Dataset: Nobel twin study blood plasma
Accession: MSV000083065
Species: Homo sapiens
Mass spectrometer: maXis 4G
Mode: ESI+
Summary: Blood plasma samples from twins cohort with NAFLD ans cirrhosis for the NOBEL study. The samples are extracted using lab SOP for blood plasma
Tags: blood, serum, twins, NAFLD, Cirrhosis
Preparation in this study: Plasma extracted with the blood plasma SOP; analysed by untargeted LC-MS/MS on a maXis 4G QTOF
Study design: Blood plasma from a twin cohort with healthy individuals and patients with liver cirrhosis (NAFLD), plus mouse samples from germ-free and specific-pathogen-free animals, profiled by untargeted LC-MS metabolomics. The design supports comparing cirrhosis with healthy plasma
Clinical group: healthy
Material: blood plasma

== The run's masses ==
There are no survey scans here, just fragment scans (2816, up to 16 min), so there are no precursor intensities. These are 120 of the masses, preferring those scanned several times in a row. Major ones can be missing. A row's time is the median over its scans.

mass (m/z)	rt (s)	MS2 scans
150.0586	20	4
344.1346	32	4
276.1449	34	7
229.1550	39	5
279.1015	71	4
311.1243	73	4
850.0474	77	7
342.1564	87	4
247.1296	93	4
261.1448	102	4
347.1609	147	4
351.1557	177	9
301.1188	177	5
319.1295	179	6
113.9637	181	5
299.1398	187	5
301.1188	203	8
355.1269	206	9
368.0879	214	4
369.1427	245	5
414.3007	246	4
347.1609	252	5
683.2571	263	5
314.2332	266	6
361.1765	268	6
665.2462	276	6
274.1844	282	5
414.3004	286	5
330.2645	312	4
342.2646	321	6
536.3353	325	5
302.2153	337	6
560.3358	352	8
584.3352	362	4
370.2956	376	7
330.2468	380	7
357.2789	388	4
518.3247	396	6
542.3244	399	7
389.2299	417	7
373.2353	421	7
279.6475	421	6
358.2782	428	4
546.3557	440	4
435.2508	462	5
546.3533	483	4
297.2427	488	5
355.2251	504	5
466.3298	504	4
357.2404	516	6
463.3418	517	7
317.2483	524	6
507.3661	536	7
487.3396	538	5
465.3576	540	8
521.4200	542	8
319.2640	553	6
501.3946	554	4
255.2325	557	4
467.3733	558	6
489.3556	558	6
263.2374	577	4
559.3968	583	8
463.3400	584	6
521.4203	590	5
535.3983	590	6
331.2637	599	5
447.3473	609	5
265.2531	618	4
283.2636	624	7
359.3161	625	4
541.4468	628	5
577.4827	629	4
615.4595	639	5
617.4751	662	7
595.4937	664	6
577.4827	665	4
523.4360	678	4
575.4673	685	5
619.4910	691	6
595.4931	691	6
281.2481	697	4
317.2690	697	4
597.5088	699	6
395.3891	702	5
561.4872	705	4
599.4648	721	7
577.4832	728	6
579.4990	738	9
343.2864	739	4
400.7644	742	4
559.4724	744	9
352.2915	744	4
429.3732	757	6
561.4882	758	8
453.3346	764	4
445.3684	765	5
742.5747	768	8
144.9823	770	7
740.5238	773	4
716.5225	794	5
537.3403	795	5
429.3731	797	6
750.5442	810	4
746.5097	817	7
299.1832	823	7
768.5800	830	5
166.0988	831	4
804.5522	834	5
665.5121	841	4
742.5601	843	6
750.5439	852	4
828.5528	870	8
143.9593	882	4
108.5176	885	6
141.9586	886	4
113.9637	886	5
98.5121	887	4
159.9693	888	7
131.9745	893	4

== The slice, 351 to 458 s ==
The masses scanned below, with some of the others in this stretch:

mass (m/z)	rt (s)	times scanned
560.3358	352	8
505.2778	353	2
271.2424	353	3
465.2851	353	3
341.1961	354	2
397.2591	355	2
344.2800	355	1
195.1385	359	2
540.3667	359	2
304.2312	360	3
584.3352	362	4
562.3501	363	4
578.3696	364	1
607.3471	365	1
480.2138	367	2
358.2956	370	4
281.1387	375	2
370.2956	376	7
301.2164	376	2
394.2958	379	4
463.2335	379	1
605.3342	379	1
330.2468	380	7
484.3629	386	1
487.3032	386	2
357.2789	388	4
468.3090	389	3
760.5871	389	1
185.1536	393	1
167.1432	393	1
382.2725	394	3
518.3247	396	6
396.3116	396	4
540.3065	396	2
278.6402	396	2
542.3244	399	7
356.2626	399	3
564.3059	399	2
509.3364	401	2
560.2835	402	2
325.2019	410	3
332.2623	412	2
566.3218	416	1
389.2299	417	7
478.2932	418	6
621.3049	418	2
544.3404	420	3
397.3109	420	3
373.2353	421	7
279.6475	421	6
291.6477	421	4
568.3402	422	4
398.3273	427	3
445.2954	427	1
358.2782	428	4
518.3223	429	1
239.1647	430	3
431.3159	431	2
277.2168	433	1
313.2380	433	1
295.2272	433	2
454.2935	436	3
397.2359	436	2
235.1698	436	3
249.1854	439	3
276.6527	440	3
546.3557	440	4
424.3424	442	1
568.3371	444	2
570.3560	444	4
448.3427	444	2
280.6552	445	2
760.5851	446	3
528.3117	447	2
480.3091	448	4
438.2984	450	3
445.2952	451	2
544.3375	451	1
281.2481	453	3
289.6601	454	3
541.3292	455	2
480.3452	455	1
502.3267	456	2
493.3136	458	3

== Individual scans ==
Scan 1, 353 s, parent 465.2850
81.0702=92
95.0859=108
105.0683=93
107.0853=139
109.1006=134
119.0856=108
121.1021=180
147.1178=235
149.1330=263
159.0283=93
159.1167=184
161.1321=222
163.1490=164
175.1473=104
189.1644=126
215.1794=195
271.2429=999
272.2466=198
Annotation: Ion formula C26H41O7+; adduct and structure open.
Annotated peaks:
- 81.0702 C6H9+
- 95.0859 C7H11+
- 107.0853 C8H11+
- 109.1006 C8H13+
- 119.0856 C9H11+
- 121.1021 C9H13+
- 147.1178 C11H15+
- 149.1330 C11H17+
- 159.0283 C6H7O5+
- 159.1167 C12H15+
- 161.1321 C12H17+
- 163.1490 C12H19+
- 175.1473 C13H19+
- 189.1644 C14H21+
- 215.1794 C16H23+
- 271.2429 C20H31+

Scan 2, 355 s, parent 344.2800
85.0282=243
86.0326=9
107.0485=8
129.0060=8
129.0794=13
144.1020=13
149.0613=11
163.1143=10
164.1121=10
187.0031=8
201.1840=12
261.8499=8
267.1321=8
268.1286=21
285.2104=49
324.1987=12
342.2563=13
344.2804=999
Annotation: Ion formula C19H38NO4+; adduct and structure open. Likely class: Fatty Acyls.
Annotated peaks:
- 85.0282 C4H5O2+
- 144.1020 C7H14NO2+
- 201.1840 C12H25O2+
- 344.2804 C19H38NO4+ (precursor)

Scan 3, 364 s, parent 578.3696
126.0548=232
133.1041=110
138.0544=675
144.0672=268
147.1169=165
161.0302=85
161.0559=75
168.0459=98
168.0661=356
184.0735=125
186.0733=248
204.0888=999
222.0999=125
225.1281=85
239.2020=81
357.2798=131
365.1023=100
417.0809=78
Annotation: Tentative composition C32H52NO8+. Much of the strong signal is not assigned to this ion.

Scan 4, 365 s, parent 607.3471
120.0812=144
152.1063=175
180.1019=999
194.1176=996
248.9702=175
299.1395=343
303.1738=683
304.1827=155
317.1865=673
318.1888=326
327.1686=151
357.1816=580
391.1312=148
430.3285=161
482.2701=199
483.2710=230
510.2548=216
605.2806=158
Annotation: C34H47N4O6+; most likely C34H46N4O6 as [M+H]+. No structure assigned. This scan alone may not settle the call.
Annotated peaks:
- 120.0812 C8H10N+
- 152.1063 C9H14NO+
- 180.1019 C10H14NO2+
- 194.1176 C11H16NO2+
- 299.1395 C17H19N2O3+
- 303.1738 C22H23O+
- 304.1827 C22H24O+•
- 317.1865 C18H25N2O3+
- 327.1686 C16H25NO6+•
- 357.1816 C20H25N2O4+
- 482.2701 C32H36NO3+
- 483.2710 C27H37N3O5+•

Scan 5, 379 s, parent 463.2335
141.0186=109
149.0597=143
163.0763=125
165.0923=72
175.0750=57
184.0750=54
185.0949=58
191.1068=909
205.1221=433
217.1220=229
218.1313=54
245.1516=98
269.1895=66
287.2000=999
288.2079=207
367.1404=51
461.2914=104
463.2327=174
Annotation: Ion formula C25H35O8+; adduct and structure open.
Annotated peaks:
- 141.0186 C6H5O4+
- 149.0597 C9H9O2+
- 163.0763 C10H11O2+
- 175.0750 C11H11O2+
- 191.1068 C12H15O2+
- 205.1221 C13H17O2+
- 217.1220 C14H17O2+
- 269.1895 C19H25O+
- 287.2000 C19H27O2+
- 288.2079 C19H28O2+•
- 463.2327 C25H35O8+ (precursor)

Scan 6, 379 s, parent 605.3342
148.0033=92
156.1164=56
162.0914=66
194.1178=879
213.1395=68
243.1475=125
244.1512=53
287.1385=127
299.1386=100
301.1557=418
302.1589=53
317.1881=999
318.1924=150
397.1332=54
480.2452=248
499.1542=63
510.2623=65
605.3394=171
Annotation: C34H45N4O6+; most likely C34H44N4O6 as [M+H]+. No structure assigned. Likely class: Tetrapyrroles and derivatives.
Annotated peaks:
- 162.0914 C10H12NO+
- 194.1178 C11H16NO2+
- 213.1395 C14H17N2+
- 287.1385 C16H19N2O3+
- 299.1386 C17H19N2O3+
- 301.1557 C17H21N2O3+
- 317.1881 C21H23N3+•
- 605.3394 C34H45N4O6+ (precursor)

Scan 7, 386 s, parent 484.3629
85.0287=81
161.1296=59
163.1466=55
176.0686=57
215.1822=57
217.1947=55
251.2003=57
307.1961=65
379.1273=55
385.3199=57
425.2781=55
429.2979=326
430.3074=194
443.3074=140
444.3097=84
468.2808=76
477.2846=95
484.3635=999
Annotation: By mass alone: 85.0287 C4H5O2+. No confident formula. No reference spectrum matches.

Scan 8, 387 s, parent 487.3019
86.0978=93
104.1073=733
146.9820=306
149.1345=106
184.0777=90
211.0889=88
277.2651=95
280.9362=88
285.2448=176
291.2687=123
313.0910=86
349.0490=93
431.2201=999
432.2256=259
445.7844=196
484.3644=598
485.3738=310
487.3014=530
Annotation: Tentative composition C27H44NaO6+. This ion alone may not settle the call. Much of the strong signal is not assigned to this ion.

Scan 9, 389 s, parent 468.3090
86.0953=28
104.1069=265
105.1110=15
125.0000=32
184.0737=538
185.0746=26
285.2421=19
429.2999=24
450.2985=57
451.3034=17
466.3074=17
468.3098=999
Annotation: Level 3: LPC 14:0 | C22H46NO7P | [M+H]+.
Annotated peaks:
- 104.1069 C5H14NO+
- 125.0000 C2H6O4P+
- 184.0737 C5H15NO4P+
- 450.2985 C22H45NO6P+
- 468.3098 C22H47NO7P+ (precursor)

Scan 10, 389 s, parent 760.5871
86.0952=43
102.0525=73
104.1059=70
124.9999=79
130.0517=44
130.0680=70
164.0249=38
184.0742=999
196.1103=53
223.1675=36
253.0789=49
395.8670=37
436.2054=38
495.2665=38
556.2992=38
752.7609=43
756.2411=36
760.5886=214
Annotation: Level 3: PC 34:1 | C42H82NO8P | [M+H]+.
Annotated peaks:
- 124.9999 C2H6O4P+
- 184.0742 C5H15NO4P+
- 196.1103 C7H19NO3P+
- 760.5886 C42H83NO8P+ (precursor)

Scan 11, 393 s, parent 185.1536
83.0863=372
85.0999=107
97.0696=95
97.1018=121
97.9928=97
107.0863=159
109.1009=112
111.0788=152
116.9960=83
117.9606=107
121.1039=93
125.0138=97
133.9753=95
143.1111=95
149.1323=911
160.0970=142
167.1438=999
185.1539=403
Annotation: [M+H]+ of C11H20O2; a weak lead is gamma-Undecalactone, CCCCCCCC1CCC(=O)O1 or something close to it. Likely class: Lactones.
Annotated peaks:
- 83.0863 C6H11+
- 97.1018 C7H13+
- 107.0863 C8H11+
- 109.1009 C8H13+
- 149.1323 C11H17+
- 167.1438 C11H19O+
- 185.1539 C11H21O2+ (precursor)
Chance of each structure for C11H20O2 [M+H]+:
- 26% gamma-Undecalactone, CCCCCCCC1CCC(=O)O1
- 15% CCCCCCC1(C)CCC(=O)O1
- 11% delta-Undecalactone, CCCCCCC1CCCC(=O)O1
- 6% 9-Methyldecano-4-lactone, CC(C)CCCCC1CCC(=O)O1
- 3% 7-pentyloxepan-2-one, CCCCCC1CCCCC(=O)O1
- 39% something else

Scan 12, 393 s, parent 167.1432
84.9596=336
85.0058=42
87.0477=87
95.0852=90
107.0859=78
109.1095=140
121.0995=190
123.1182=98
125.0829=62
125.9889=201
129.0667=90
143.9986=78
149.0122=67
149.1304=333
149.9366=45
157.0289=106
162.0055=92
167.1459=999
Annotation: By mass alone: 107.0859 C8H11+, 95.0852 C7H11+. No confident formula. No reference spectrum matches.

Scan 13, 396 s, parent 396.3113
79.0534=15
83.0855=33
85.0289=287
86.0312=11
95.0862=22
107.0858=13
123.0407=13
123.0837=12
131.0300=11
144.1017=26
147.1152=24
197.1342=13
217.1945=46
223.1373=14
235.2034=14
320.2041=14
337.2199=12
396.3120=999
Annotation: Ion formula C23H42NO4+; adduct and structure open. Likely class: Fatty Acyls.
Annotated peaks:
- 79.0534 C6H7+
- 83.0855 C6H11+
- 85.0289 C4H5O2+
- 95.0862 C7H11+
- 107.0858 C8H11+
- 144.1017 C7H14NO2+
- 217.1945 C16H25+
- 396.3120 C23H42NO4+ (precursor)

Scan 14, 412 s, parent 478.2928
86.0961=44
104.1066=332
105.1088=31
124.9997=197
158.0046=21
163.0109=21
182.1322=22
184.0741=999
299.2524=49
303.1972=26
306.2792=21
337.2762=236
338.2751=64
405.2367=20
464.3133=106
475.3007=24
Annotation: Ion formula C23H45NO7P+; adduct and structure open. Likely class: Glycerophospholipids.
Annotated peaks:
- 86.0961 C5H12N+
- 104.1066 C5H14NO+
- 124.9997 C2H6O4P+
- 184.0741 C5H15NO4P+

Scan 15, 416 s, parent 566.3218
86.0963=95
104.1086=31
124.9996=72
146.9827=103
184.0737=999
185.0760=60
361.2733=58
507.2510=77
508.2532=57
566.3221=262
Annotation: Ion formula C28H50NNaO7P+; adduct and structure open.
Annotated peaks:
- 86.0963 C5H12N+
- 146.9827 C2H5NaO4P+
- 361.2733 C23H37O3+
- 566.3221 C28H50NNaO7P+ (precursor)

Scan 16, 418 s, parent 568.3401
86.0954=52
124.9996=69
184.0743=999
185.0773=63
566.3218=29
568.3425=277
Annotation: Lipid LPC 22:6 (C30H50NO7P, [M+H]+), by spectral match. Class: lysophosphatidylcholine.
Annotated peaks:
- 124.9996 C2H6O4P+
- 184.0743 C5H15NO4P+
- 568.3425 C30H51NO7P+ (precursor)

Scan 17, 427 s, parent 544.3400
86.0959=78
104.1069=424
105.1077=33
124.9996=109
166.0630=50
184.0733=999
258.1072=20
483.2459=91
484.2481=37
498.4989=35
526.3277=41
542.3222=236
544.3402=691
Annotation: Level 3: LPC 20:4 | C28H50NO7P | [M+H]+. Double-bond position and branching are not determined.
Annotated peaks:
- 86.0959 C5H12N+
- 104.1069 C5H14NO+
- 124.9996 C2H6O4P+
- 166.0630 C5H13NO3P+
- 184.0733 C5H15NO4P+
- 526.3277 C28H49NO6P+
- 544.3402 C28H51NO7P+ (precursor)

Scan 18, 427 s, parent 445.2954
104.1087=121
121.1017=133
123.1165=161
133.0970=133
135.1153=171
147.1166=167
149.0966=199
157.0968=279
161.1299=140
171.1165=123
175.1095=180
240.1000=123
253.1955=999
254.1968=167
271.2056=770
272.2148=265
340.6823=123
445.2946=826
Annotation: Ion formula C27H41O5+; adduct and structure open.
Annotated peaks:
- 121.1017 C9H13+
- 123.1165 C9H15+
- 147.1166 C11H15+
- 149.0966 C10H13O+
- 171.1165 C13H15+
- 240.1000 C12H16O5+•
- 253.1955 C19H25+
- 271.2056 C19H27O+
- 445.2946 C27H41O5+ (precursor)
Chance of each structure for C27H40O5 [M+H]+:
- 9% CC12CCC3C(CC=C4CC(OC(=O)CCCCCCC(=O)O)CCC43C)C1CCC2=O
- 4% CC1C2C(CC3C4CC=C5CC(O)CCC5(C)C4CCC32C)OC12CCC(C(=O)O)CO2 (in silico)
- 87% something else

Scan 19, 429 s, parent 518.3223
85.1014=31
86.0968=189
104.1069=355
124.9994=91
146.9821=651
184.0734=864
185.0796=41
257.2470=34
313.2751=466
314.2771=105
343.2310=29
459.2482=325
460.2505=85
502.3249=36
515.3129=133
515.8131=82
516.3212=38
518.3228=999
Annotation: Ion formula C24H50NNaO7P+; adduct and structure open.
Annotated peaks:
- 86.0968 C5H12N+
- 104.1069 C5H14NO+
- 146.9821 C2H5NaO4P+
- 459.2482 C21H41NaO7P+
- 518.3228 C24H50NNaO7P+ (precursor)

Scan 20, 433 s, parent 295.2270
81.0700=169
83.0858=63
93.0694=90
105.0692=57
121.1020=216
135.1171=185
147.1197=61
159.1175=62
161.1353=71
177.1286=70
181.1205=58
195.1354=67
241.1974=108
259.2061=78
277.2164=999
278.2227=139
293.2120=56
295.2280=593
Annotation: Ion formula C18H31O3+; adduct and structure open.
Annotated peaks:
- 81.0700 C6H9+
- 83.0858 C6H11+
- 93.0694 C7H9+
- 105.0692 C8H9+
- 121.1020 C9H13+
- 135.1171 C10H15+
- 159.1175 C12H15+
- 259.2061 C18H27O+
- 277.2164 C18H29O2+
- 295.2280 C18H31O3+ (precursor)

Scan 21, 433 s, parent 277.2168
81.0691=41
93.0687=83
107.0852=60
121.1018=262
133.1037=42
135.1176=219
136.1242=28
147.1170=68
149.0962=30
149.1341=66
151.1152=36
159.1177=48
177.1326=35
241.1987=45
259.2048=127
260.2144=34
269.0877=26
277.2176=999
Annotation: Ion formula C18H29O2+; adduct and structure open.
Annotated peaks:
- 81.0691 C6H9+
- 107.0852 C8H11+
- 121.1018 C9H13+
- 135.1176 C10H15+
- 147.1170 C11H15+
- 149.0962 C10H13O+
- 159.1177 C12H15+
- 259.2048 C18H27O+
- 260.2144 C18H28O+•
- 277.2176 C18H29O2+ (precursor)

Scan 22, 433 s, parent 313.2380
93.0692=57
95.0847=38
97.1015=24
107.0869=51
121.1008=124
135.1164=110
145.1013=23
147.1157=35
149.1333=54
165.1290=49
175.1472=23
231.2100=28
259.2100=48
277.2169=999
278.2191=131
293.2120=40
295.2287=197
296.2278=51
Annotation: Ion formula C18H33O4+; adduct and structure open.
Annotated peaks:
- 93.0692 C7H9+
- 121.1008 C9H13+
- 135.1164 C10H15+
- 149.1333 C11H17+
- 277.2169 C18H29O2+

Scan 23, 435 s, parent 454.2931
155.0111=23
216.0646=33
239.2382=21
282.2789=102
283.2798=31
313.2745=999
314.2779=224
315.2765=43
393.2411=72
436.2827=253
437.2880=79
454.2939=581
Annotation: Level 3: LPE 16:0 | C21H44NO7P | [M+H]+. The spectrum gives chain length, not branching or attachment site.
Annotated peaks:
- 282.2789 C18H36NO+
- 313.2745 C19H37O3+
- 393.2411 C19H38O6P+
- 436.2827 C21H43NO6P+
- 454.2939 C21H45NO7P+ (precursor)

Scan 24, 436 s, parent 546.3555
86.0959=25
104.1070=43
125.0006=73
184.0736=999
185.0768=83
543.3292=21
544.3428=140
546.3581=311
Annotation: LPC 20:3, C28H52NO7P, [M+H]+; lysophosphatidylcholine by its class-specific fragments.
Annotated peaks:
- 104.1070 C5H14NO+
- 125.0006 C2H6O4P+
- 184.0736 C5H15NO4P+
- 546.3581 C28H53NO7P+ (precursor)

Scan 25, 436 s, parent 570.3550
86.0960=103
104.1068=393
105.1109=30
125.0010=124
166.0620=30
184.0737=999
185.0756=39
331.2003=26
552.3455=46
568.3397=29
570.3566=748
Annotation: Level 3: LPC 22:5 | C30H52NO7P | [M+H]+. Double-bond position and branching are not determined.
Annotated peaks:
- 86.0960 C5H12N+
- 104.1068 C5H14NO+
- 184.0737 C5H15NO4P+
- 552.3455 C30H51NO6P+
- 570.3566 C30H53NO7P+ (precursor)

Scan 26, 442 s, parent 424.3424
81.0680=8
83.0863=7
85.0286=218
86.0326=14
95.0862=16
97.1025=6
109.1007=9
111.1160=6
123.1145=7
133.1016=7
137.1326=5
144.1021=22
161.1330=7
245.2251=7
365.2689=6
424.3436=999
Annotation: Ion formula C25H46NO4+; adduct and structure open. Likely class: Fatty Acyls.
Annotated peaks:
- 85.0286 C4H5O2+
- 95.0862 C7H11+
- 144.1021 C7H14NO2+
- 424.3436 C25H46NO4+ (precursor)

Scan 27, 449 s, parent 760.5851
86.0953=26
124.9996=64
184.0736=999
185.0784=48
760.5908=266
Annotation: Lipid: PC 34:1 (C42H82NO8P, [M+H]+).
Annotated peaks:
- 124.9996 C2H6O4P+
- 184.0736 C5H15NO4P+
- 760.5908 C42H83NO8P+ (precursor)

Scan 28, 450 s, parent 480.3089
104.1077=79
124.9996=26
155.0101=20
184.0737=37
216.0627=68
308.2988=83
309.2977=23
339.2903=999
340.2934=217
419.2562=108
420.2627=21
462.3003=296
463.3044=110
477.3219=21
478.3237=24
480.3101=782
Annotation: Fragments are those of a lysophosphatidylethanolamine. Mass fits LPE 18:1, C23H46NO7P, as [M+H]+.
Annotated peaks:
- 216.0627 C5H15NO6P+
- 339.2903 C21H39O3+
- 419.2562 C21H40O6P+
- 480.3101 C23H47NO7P+ (precursor)

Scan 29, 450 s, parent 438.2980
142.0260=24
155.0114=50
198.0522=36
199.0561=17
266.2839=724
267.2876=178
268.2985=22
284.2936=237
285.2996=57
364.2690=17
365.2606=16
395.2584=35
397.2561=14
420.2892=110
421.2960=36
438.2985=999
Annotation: C21H45NO6P+; most likely C21H44NO6P as [M+H]+. No structure assigned. Likely class: Glycerophospholipids.
Annotated peaks:
- 198.0522 C5H13NO5P+
- 266.2839 C18H36N+
- 420.2892 C21H43NO5P+
- 438.2985 C21H45NO6P+ (precursor)

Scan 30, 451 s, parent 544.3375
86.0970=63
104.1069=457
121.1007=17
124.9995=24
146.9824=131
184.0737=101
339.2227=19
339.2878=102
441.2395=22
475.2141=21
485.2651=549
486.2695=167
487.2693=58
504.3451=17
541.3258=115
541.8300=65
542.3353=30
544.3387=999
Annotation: C26H52NNaO7P+; most likely C26H52NO7P as [M+Na]+. No structure assigned. Likely class: Glycerophospholipids.
Annotated peaks:
- 86.0970 C5H12N+
- 104.1069 C5H14NO+
- 146.9824 C2H5NaO4P+
- 339.2878 C19H40NaO3+
- 485.2651 C23H43NaO7P+
- 544.3387 C26H52NNaO7P+ (precursor)

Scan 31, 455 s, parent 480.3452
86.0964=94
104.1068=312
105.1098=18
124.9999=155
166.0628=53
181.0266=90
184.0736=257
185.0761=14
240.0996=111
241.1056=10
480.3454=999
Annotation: Ion formula C24H51NO6P+; adduct and structure open.
Annotated peaks:
- 86.0964 C5H12N+
- 104.1068 C5H14NO+
- 124.9999 C2H6O4P+
- 166.0628 C5H13NO3P+
- 181.0266 C5H10O5P+
- 184.0736 C5H15NO4P+
- 240.0996 C8H19NO5P+
- 480.3454 C24H51NO6P+ (precursor)

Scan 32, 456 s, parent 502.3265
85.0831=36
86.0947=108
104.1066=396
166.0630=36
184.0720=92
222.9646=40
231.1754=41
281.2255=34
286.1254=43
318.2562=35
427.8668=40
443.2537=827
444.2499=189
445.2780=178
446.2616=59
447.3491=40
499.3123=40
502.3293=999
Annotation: A weak lead: LPC O-16:1, C24H50NO6P, [M+Na]+.
Annotated peaks:
- 104.1066 C5H14NO+
- 281.2255 C21H29+
- 443.2537 C21H41NaO6P+
- 444.2499 C20H40NNaO6P+
- 502.3293 C24H50NNaO6P+ (precursor)

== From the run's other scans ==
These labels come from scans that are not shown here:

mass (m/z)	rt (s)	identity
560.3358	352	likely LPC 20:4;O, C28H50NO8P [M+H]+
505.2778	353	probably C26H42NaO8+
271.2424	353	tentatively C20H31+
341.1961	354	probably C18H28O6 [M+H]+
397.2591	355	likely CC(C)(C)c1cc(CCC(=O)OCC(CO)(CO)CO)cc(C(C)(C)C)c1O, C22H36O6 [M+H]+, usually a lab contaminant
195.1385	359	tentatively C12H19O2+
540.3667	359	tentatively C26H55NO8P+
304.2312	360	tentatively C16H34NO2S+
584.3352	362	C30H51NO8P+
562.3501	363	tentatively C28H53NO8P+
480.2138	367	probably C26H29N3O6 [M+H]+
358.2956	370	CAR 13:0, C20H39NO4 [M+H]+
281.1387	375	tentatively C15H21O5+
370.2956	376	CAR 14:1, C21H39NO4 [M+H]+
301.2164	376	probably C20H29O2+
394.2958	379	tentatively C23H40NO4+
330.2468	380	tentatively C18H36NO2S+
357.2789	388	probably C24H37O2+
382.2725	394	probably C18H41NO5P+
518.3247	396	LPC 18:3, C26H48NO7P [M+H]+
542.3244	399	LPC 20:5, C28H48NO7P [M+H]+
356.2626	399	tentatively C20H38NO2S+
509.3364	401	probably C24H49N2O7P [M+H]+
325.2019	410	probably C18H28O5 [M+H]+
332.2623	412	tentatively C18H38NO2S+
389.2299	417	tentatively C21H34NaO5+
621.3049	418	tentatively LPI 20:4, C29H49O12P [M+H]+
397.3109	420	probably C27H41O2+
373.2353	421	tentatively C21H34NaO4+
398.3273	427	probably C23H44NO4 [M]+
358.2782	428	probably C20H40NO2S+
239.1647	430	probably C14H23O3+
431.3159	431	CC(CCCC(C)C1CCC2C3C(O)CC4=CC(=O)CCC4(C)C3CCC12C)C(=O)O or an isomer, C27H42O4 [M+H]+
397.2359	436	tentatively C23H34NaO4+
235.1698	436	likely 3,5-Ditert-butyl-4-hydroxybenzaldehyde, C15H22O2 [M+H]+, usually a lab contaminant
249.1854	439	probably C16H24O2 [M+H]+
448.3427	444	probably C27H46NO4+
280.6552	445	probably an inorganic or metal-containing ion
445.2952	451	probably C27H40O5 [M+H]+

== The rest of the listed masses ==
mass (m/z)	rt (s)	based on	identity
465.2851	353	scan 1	C26H41O7+
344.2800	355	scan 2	C19H38NO4+
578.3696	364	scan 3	tentatively C32H52NO8+ (the spectrum may be mixed)
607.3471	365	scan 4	probably C34H46N4O6 [M+H]+
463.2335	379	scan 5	C25H35O8+
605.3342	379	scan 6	probably C34H44N4O6 [M+H]+
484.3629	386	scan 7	unassigned
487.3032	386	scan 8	tentatively C27H44NaO6+ (the spectrum may be mixed)
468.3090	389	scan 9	LPC 14:0, C22H46NO7P [M+H]+
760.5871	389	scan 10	PC 34:1, C42H82NO8P [M+H]+
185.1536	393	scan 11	tentatively gamma-Undecalactone or an isomer, C11H20O2 [M+H]+
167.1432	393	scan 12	unassigned
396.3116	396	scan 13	C23H42NO4+
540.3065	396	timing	probably [M+Na]+ of the molecule that gives 518.3247 (LPC 18:3)
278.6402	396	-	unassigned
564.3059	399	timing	probably [M+Na]+ of the molecule that gives 542.3244 (LPC 20:5)
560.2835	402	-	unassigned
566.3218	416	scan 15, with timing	probably [M+Na]+ of the molecule that gives 544.3404 (LPC 20:4)
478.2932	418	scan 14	C23H45NO7P+
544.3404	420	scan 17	LPC 20:4, C28H50NO7P [M+H]+
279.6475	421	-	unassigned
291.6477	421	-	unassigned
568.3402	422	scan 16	putatively LPC 22:6, C30H50NO7P [M+H]+
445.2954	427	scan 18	C27H41O5+
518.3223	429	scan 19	C24H50NNaO7P+
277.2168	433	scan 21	C18H29O2+
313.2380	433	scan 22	C18H33O4+
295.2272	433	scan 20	C18H31O3+
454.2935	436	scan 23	LPE 16:0, C21H44NO7P [M+H]+
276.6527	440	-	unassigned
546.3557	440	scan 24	LPC 20:3, C28H52NO7P [M+H]+
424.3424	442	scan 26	C25H46NO4+
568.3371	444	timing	probably [M+Na]+ of the molecule that gives 546.3557 (LPC 20:3)
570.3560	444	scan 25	LPC 22:5, C30H52NO7P [M+H]+
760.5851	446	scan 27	PC 34:1, C42H82NO8P [M+H]+
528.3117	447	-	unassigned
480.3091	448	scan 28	LPE 18:1, C23H46NO7P [M+H]+
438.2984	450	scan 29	probably C21H44NO6P [M+H]+
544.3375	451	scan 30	probably C26H52NO7P [M+Na]+
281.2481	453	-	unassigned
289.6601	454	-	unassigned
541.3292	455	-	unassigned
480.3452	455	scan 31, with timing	probably [M+H]+ of the molecule that gives 502.3267 (tentatively LPC O-16:1)
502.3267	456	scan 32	tentatively LPC O-16:1, C24H50NO6P [M+Na]+
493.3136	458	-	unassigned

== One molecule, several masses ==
- At 396 s, 2 masses probably come from one molecule, LPC 18:3 (C26H48NO7P): 518.3247 [M+H]+ and 540.3065 [M+Na]+.
- At 399 s, 2 masses probably come from one molecule, LPC 20:5 (C28H48NO7P): 542.3244 [M+H]+ and 564.3059 [M+Na]+.
- At 420 s, 2 masses probably come from one molecule, LPC 20:4 (C28H50NO7P): 544.3404 [M+H]+ and 566.3218 [M+Na]+.
- At 440 s, 2 masses probably come from one molecule, LPC 20:3 (C28H52NO7P): 546.3557 [M+H]+ and 568.3371 [M+Na]+.
- At 456 s, 2 masses probably come from one molecule, tentatively LPC O-16:1 (C24H50NO6P): 502.3267 [M+Na]+ and 480.3452 [M+H]+.